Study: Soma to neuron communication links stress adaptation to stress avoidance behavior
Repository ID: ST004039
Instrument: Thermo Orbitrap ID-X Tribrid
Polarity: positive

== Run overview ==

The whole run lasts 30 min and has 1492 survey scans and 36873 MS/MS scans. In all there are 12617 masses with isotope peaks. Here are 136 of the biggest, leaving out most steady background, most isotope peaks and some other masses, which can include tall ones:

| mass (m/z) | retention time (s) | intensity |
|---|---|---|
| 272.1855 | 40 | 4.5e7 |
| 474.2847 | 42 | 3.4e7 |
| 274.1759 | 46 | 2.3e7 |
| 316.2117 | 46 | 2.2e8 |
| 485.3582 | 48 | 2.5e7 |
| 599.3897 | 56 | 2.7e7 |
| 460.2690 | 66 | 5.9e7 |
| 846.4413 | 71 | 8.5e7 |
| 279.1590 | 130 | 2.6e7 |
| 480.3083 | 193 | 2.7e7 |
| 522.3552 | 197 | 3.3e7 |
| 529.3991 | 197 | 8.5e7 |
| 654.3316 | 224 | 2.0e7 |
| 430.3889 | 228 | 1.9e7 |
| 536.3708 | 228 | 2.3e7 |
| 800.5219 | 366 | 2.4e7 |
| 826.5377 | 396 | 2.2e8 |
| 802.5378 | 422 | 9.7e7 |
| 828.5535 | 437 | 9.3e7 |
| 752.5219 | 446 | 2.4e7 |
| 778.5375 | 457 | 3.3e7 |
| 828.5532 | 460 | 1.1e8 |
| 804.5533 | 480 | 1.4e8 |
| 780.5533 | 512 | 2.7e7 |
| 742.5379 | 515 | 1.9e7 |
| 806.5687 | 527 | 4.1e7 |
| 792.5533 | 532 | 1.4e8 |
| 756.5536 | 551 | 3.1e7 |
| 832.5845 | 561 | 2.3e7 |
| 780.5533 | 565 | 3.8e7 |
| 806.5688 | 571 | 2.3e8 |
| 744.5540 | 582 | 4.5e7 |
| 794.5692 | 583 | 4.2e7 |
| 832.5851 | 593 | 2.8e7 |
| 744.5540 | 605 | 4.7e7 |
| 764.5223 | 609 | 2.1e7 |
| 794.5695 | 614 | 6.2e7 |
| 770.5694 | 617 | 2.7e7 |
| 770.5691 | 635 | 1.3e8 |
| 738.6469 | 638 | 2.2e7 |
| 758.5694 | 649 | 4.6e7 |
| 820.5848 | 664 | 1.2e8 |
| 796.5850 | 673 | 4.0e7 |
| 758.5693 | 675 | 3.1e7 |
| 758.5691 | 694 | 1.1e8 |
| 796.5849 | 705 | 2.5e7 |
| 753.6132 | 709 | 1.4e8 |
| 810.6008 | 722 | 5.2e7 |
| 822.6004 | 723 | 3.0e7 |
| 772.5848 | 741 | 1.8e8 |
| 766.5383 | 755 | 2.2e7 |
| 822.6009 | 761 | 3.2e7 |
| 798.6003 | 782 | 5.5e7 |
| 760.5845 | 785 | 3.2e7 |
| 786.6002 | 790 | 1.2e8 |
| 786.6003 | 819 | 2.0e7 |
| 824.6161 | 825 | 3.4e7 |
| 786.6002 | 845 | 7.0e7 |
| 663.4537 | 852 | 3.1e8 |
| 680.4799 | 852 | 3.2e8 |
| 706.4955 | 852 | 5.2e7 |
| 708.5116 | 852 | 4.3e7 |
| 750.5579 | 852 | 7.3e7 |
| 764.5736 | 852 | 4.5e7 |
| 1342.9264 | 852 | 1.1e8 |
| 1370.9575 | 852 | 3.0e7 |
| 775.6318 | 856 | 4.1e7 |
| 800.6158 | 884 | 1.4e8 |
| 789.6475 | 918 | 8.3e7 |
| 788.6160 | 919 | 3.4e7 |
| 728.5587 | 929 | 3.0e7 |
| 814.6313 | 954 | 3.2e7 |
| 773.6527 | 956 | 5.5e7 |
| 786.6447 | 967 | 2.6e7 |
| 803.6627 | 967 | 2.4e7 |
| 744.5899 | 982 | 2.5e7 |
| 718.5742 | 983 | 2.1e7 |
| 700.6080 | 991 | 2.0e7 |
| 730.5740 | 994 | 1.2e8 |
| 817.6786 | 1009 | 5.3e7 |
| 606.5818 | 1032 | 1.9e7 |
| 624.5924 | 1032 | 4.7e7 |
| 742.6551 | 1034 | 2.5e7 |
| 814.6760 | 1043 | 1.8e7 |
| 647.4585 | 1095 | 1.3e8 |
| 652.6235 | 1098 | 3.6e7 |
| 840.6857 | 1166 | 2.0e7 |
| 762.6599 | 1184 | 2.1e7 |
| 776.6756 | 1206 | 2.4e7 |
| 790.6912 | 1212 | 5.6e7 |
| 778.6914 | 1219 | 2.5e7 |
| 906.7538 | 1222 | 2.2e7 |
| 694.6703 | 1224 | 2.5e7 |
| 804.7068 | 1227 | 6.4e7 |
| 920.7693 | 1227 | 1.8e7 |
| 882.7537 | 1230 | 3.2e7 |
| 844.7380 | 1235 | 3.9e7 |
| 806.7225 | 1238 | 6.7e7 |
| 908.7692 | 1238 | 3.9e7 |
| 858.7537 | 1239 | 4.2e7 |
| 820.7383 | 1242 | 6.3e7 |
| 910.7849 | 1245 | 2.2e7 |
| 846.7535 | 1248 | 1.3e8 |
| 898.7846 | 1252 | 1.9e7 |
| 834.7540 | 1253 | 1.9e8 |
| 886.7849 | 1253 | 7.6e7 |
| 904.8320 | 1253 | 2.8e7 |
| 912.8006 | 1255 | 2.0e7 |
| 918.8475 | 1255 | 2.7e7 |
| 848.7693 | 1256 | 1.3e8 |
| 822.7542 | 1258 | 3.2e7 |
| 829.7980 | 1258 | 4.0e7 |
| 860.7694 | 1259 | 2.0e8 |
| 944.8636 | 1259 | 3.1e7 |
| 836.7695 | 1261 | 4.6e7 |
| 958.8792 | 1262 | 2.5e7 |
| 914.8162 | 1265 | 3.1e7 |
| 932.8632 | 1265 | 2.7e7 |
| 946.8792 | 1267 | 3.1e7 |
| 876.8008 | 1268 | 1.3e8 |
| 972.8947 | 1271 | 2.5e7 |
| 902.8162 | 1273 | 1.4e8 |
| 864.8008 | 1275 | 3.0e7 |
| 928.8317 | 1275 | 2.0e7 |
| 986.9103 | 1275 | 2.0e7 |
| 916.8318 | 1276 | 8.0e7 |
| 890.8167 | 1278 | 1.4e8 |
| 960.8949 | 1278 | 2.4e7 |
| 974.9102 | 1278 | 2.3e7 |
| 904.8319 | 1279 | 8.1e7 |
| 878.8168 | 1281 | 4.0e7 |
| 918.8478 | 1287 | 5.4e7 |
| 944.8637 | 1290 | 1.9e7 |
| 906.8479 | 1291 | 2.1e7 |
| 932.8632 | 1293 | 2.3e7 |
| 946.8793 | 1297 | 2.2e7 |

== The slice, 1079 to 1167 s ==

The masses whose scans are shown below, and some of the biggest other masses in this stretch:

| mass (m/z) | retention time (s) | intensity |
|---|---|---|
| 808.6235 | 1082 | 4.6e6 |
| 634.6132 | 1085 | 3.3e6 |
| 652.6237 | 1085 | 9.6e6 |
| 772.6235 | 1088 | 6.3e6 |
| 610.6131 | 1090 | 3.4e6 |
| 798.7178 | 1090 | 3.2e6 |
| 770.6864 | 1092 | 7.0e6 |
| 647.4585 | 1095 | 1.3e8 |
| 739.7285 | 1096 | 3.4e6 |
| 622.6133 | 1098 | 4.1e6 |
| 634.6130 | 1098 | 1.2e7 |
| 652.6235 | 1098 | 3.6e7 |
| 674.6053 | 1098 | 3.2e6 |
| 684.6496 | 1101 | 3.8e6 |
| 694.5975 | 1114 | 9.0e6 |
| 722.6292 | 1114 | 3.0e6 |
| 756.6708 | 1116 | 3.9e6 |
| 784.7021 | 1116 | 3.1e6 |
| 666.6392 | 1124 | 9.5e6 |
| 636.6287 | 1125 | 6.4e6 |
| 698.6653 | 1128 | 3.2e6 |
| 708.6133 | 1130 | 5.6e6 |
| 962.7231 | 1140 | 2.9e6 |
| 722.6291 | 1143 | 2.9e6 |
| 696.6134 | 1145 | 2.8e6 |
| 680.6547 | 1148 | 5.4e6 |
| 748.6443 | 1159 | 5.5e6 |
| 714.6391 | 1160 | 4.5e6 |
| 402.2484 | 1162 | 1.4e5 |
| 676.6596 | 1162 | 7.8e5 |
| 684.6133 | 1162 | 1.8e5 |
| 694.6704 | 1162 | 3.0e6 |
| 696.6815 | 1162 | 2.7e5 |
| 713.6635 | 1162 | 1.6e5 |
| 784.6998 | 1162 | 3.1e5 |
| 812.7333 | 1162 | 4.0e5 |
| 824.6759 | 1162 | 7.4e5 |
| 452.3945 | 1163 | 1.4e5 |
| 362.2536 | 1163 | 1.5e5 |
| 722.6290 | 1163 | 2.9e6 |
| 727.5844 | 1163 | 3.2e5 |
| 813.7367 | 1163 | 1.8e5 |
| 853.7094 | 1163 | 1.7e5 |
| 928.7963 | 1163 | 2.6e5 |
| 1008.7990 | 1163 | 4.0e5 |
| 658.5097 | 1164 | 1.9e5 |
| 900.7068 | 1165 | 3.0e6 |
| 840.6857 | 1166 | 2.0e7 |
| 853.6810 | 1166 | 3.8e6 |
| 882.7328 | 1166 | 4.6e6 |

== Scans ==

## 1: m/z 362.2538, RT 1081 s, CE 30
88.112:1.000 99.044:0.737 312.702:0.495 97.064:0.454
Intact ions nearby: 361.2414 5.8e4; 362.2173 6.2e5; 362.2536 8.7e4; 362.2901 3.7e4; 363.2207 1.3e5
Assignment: Tentative composition C18H36NO6+. The spectrum may be mixed.
Peak assignments: 88.112 = C5H14N+; 97.064 = C6H9O+; 99.044 = C5H7O2+

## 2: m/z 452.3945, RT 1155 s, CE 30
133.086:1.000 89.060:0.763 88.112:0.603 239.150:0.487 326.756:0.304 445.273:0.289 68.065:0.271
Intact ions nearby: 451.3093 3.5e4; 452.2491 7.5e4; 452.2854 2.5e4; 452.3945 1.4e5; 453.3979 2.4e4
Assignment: Tentative composition C24H54NO6+. Likely class: Organooxygen compounds. The spectrum may be mixed.

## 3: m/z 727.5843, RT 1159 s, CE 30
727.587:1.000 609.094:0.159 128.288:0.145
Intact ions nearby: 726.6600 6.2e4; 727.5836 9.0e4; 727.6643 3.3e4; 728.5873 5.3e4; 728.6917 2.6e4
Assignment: Composition C44H80NaO6+; not identified further. This ion alone may not settle the call.

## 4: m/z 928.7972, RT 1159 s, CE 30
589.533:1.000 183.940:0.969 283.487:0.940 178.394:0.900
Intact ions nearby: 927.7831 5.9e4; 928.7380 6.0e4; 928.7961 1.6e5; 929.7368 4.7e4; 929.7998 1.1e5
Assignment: Composition C58H106NO7+; not identified further. This scan alone may not settle the call. Much of the strong signal is not assigned to this ion.

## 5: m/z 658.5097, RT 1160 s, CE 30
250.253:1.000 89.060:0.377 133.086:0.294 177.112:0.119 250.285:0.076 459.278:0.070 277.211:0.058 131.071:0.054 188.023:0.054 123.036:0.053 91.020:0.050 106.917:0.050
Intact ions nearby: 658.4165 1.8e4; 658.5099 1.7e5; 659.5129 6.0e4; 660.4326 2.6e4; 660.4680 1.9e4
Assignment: Composition C33H72NO11+; not identified further. This scan alone may not settle the call.
Peak assignments: 89.060 = C4H9O2+; 133.086 = C6H13O3+; 177.112 = C8H17O4+; 250.253 = C17H32N+; 459.278 = C20H43O11+

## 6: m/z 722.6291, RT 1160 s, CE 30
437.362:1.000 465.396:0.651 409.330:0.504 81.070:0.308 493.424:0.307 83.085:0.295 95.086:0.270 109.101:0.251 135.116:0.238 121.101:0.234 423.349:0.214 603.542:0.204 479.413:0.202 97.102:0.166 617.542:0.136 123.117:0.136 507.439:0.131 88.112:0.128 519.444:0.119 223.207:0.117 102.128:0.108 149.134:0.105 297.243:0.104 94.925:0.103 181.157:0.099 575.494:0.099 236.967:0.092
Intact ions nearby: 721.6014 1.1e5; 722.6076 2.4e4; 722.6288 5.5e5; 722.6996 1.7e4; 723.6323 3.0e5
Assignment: Composition C44H84NO6+; not identified further. Likely class: Glycerolipids.
Peak assignments: 81.070 = C6H9+; 83.085 = C6H11+; 95.086 = C7H11+; 97.102 = C7H13+; 109.101 = C8H13+; 121.101 = C9H13+; 123.117 = C9H15+; 135.116 = C10H15+; 409.330 = C25H45O4+; 437.362 = C27H49O4+; 493.424 = C31H57O4+; 507.439 = C32H59O4+

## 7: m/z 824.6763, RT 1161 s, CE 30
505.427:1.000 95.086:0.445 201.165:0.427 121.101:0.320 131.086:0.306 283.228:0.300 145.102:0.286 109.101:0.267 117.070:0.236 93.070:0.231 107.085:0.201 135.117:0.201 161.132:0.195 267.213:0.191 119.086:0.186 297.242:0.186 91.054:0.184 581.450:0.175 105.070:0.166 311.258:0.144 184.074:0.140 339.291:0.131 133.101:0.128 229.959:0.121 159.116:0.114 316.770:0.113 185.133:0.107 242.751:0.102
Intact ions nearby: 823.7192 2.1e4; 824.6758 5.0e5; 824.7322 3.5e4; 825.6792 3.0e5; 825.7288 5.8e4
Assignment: Composition C52H90NO6+; not identified further. Likely class: Glycerolipids.
Peak assignments: 91.054 = C7H7+; 93.070 = C7H9+; 95.086 = C7H11+; 105.070 = C8H9+; 107.085 = C8H11+; 109.101 = C8H13+; 117.070 = C9H9+; 119.086 = C9H11+; 121.101 = C9H13+; 131.086 = C10H11+; 133.101 = C10H13+; 135.117 = C10H15+; 145.102 = C11H13+; 159.116 = C12H15+; 161.132 = C12H17+; 185.133 = C14H17+; 297.242 = C18H33O3+; 311.258 = C19H35O3+; 339.291 = C24H37N+•; 505.427 = C35H55NO+•

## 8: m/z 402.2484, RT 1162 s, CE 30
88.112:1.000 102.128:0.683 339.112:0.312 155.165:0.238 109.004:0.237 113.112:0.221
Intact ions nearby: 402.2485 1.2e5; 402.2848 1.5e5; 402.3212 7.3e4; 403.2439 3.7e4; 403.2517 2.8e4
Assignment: Tentative composition C20H36NO7+. This ion alone may not settle the call. The spectrum may be mixed.
Peak assignments: 88.112 = C5H14N+; 102.128 = C6H16N+

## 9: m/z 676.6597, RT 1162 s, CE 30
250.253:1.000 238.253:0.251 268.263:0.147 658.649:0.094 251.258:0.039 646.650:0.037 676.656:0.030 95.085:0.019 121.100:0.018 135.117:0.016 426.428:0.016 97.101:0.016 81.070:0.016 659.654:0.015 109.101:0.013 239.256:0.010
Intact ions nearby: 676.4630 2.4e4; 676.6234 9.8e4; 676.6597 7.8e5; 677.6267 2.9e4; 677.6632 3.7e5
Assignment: Tentatively the lipid Cer 44:2;O2 (C44H85NO3, [M+H]+).
Peak assignments: 238.253 = C16H32N+; 250.253 = C17H32N+; 268.263 = C17H34NO+; 658.649 = C44H84NO2+ (loss of H2O); 676.656 = precursor

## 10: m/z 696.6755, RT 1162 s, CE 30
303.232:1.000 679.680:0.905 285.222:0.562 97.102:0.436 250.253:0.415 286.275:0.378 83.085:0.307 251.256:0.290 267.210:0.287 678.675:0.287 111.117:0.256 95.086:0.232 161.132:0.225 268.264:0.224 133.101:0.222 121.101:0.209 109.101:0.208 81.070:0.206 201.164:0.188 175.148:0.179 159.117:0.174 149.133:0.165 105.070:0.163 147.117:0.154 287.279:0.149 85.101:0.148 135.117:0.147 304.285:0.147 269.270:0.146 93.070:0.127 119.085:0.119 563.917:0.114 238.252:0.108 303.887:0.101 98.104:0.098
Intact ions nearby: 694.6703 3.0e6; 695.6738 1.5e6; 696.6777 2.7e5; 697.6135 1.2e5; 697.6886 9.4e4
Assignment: By mass alone: 161.132 C12H17+, 149.133 C11H17+, 147.117 C11H15+, 135.117 C10H15+, 133.101 C10H13+, 121.101 C9H13+, 119.085 C9H11+, 111.117 C8H15+, 109.101 C8H13+, 105.070 C8H9+, 95.086 C7H11+, 93.070 C7H9+, 85.101 C6H13+, 83.085 C6H11+, 81.070 C6H9+. Formula: undetermined. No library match.

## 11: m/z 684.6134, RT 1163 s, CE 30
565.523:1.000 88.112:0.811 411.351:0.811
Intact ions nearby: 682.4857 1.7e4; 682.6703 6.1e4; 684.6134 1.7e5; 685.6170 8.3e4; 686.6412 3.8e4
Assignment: Tentative composition C41H82NO6+.

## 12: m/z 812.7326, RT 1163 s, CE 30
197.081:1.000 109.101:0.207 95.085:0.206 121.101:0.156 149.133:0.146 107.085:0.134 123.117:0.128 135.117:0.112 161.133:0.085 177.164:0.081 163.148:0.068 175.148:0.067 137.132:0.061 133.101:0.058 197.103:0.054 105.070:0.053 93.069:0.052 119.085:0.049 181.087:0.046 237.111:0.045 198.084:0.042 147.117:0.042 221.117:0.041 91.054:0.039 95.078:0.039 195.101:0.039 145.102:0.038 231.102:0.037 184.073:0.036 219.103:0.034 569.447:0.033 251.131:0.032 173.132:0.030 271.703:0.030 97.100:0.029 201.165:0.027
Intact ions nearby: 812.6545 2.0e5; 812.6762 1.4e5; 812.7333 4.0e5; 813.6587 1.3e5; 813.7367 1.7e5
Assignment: By mass alone: 163.148 C12H19+, 149.133 C11H17+, 133.101 C10H13+, 123.117 C9H15+, 121.101 C9H13+, 109.101 C8H13+, 107.085 C8H11+, 105.070 C8H9+, 95.085 C7H11+, 93.069 C7H9+. Formula: undetermined. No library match.

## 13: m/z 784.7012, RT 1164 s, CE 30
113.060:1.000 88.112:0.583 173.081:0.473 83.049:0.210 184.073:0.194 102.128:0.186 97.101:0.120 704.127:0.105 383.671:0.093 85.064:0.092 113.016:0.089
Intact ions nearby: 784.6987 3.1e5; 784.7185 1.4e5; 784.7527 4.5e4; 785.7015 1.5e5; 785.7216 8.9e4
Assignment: By mass alone: 173.081 C8H13O4+, 113.060 C6H9O2+, 102.128 C6H16N+, 97.101 C7H13+, 88.112 C5H14N+, 85.064 C5H9O+, 83.049 C5H7O+. Formula: undetermined. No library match.

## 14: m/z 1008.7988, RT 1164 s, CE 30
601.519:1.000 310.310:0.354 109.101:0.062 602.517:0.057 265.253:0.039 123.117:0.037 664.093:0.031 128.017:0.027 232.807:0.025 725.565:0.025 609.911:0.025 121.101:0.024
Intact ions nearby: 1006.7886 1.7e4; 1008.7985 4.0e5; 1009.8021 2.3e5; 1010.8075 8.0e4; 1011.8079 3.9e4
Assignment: Likely formula C59H110NO9P ([M+H]+, ion C59H111NO9P+). Likely class: Glycerophospholipids.
Peak assignments: 109.101 = C8H13+; 310.310 = C20H40NO+; 601.519 = C39H69O4+
Ranked candidates for C59H110NO9P [M+H]+: 0.29 CCCCCC=CCC=CCCCCCCCC(=O)OC(COC(=O)CCCCCCCCCC=CCCCCCC)COP(=O)(O)OCCNC(=O)CCCCCCCCCCCCCCCCC; 0.71 other

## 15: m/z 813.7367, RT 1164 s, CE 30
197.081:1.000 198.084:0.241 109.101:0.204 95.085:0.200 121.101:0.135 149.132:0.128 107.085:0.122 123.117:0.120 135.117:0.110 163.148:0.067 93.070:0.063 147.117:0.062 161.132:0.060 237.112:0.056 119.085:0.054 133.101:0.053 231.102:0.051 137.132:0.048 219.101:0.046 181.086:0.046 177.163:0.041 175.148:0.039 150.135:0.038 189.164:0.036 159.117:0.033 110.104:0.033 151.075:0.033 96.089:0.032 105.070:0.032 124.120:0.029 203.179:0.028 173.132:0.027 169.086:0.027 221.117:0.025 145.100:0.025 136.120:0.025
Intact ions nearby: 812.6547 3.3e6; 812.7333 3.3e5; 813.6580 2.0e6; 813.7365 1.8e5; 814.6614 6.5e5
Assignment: By mass alone: 163.148 C12H19+, 161.132 C12H17+, 149.132 C11H17+, 147.117 C11H15+, 135.117 C10H15+, 133.101 C10H13+, 123.117 C9H15+, 121.101 C9H13+, 119.085 C9H11+, 109.101 C8H13+, 107.085 C8H11+, 95.085 C7H11+, 93.070 C7H9+. Formula: undetermined. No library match. The spectrum may be mixed.

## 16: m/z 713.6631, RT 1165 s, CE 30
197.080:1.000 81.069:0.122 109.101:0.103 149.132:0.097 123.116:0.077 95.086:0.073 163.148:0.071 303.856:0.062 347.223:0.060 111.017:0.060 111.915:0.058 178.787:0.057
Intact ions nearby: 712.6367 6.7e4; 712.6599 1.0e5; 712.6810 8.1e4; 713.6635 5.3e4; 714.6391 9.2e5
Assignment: By mass alone: 163.148 C12H19+, 149.132 C11H17+, 123.116 C9H15+, 109.101 C8H13+, 95.086 C7H11+, 81.069 C6H9+. Formula: undetermined. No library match. The spectrum may be mixed.

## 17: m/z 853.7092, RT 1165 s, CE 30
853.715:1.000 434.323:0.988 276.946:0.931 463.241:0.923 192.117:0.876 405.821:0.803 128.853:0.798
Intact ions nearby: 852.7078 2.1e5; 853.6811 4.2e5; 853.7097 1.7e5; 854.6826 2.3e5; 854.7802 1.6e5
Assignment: Tentative composition C54H94NO6+. What was isolated is the M+1 isotope of that ion. The spectrum may be mixed.

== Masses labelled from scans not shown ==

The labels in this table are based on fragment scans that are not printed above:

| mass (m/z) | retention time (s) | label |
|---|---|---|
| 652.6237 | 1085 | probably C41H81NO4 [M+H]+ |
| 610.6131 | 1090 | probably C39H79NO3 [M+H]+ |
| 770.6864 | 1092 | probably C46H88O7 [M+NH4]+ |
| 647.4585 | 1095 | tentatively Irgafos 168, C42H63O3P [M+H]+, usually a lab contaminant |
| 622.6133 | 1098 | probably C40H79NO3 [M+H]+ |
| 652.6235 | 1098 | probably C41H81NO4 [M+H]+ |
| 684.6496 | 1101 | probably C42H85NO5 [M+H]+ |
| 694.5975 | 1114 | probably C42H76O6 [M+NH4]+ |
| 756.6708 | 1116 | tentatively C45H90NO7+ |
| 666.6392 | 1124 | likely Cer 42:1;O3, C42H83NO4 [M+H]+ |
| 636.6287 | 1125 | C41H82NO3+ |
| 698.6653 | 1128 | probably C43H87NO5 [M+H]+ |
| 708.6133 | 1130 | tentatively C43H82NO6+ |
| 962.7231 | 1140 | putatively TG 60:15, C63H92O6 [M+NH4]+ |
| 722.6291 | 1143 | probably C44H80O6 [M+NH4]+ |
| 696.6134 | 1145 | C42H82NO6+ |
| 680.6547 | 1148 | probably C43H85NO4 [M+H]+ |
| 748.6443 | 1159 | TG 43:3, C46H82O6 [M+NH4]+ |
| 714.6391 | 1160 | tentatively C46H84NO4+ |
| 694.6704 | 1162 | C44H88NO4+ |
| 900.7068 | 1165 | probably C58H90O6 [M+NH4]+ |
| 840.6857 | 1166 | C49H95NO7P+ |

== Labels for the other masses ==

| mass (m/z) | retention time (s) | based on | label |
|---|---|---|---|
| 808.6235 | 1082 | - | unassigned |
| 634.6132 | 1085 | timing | probably [M+H-H2O]+ of the molecule that gives 652.6237 (C41H81NO4) |
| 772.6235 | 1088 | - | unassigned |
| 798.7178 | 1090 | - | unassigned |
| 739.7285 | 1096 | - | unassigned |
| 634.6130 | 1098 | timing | probably [M+H-H2O]+ of the molecule that gives 652.6235 (C41H81NO4) |
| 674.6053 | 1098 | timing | probably [M+Na]+ of the molecule that gives 652.6235 (C41H81NO4) |
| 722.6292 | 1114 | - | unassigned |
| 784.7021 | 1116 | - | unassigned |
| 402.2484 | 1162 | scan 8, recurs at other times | tentatively C20H36NO7+ (the spectrum may be mixed) (perhaps background, or a peak's tail) |
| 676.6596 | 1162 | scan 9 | tentatively Cer 44:2;O2, C44H85NO3 [M+H]+ |
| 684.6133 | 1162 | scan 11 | tentatively C41H82NO6+ |
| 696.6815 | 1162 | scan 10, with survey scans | probably an isotope peak of 694.6704 |
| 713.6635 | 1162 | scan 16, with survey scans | probably an isotope peak of 712.6600 |
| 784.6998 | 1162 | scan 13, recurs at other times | unassigned (perhaps background, or a peak's tail) |
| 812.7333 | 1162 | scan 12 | unassigned |
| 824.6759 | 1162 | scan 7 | C52H90NO6+ |
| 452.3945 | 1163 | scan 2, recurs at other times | tentatively C24H54NO6+ (the spectrum may be mixed) (perhaps background, or a peak's tail) |
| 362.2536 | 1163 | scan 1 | tentatively C18H36NO6+ (the spectrum may be mixed) |
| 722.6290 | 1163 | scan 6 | C44H84NO6+ |
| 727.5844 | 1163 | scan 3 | probably C44H80NaO6+ |
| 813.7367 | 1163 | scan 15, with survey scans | probably an isotope peak of 812.7333 |
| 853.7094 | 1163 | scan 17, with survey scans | probably an isotope peak of 852.7072 |
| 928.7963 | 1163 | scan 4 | probably C58H106NO7+ (the spectrum may be mixed) |
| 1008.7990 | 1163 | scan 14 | probably C59H110NO9P [M+H]+ |
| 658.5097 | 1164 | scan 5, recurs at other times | probably C33H72NO11+ (perhaps background, or a peak's tail) |
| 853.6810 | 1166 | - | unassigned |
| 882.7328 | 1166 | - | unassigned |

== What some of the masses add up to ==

- At 1085 s, 2 masses probably come from one molecule, C41H81NO4: 652.6237 [M+H]+ and 634.6132 [M+H-H2O]+.
- At 1098 s, 3 masses probably come from one molecule, C41H81NO4: 652.6235 [M+H]+, 674.6053 [M+Na]+ and 634.6130 [M+H-H2O]+.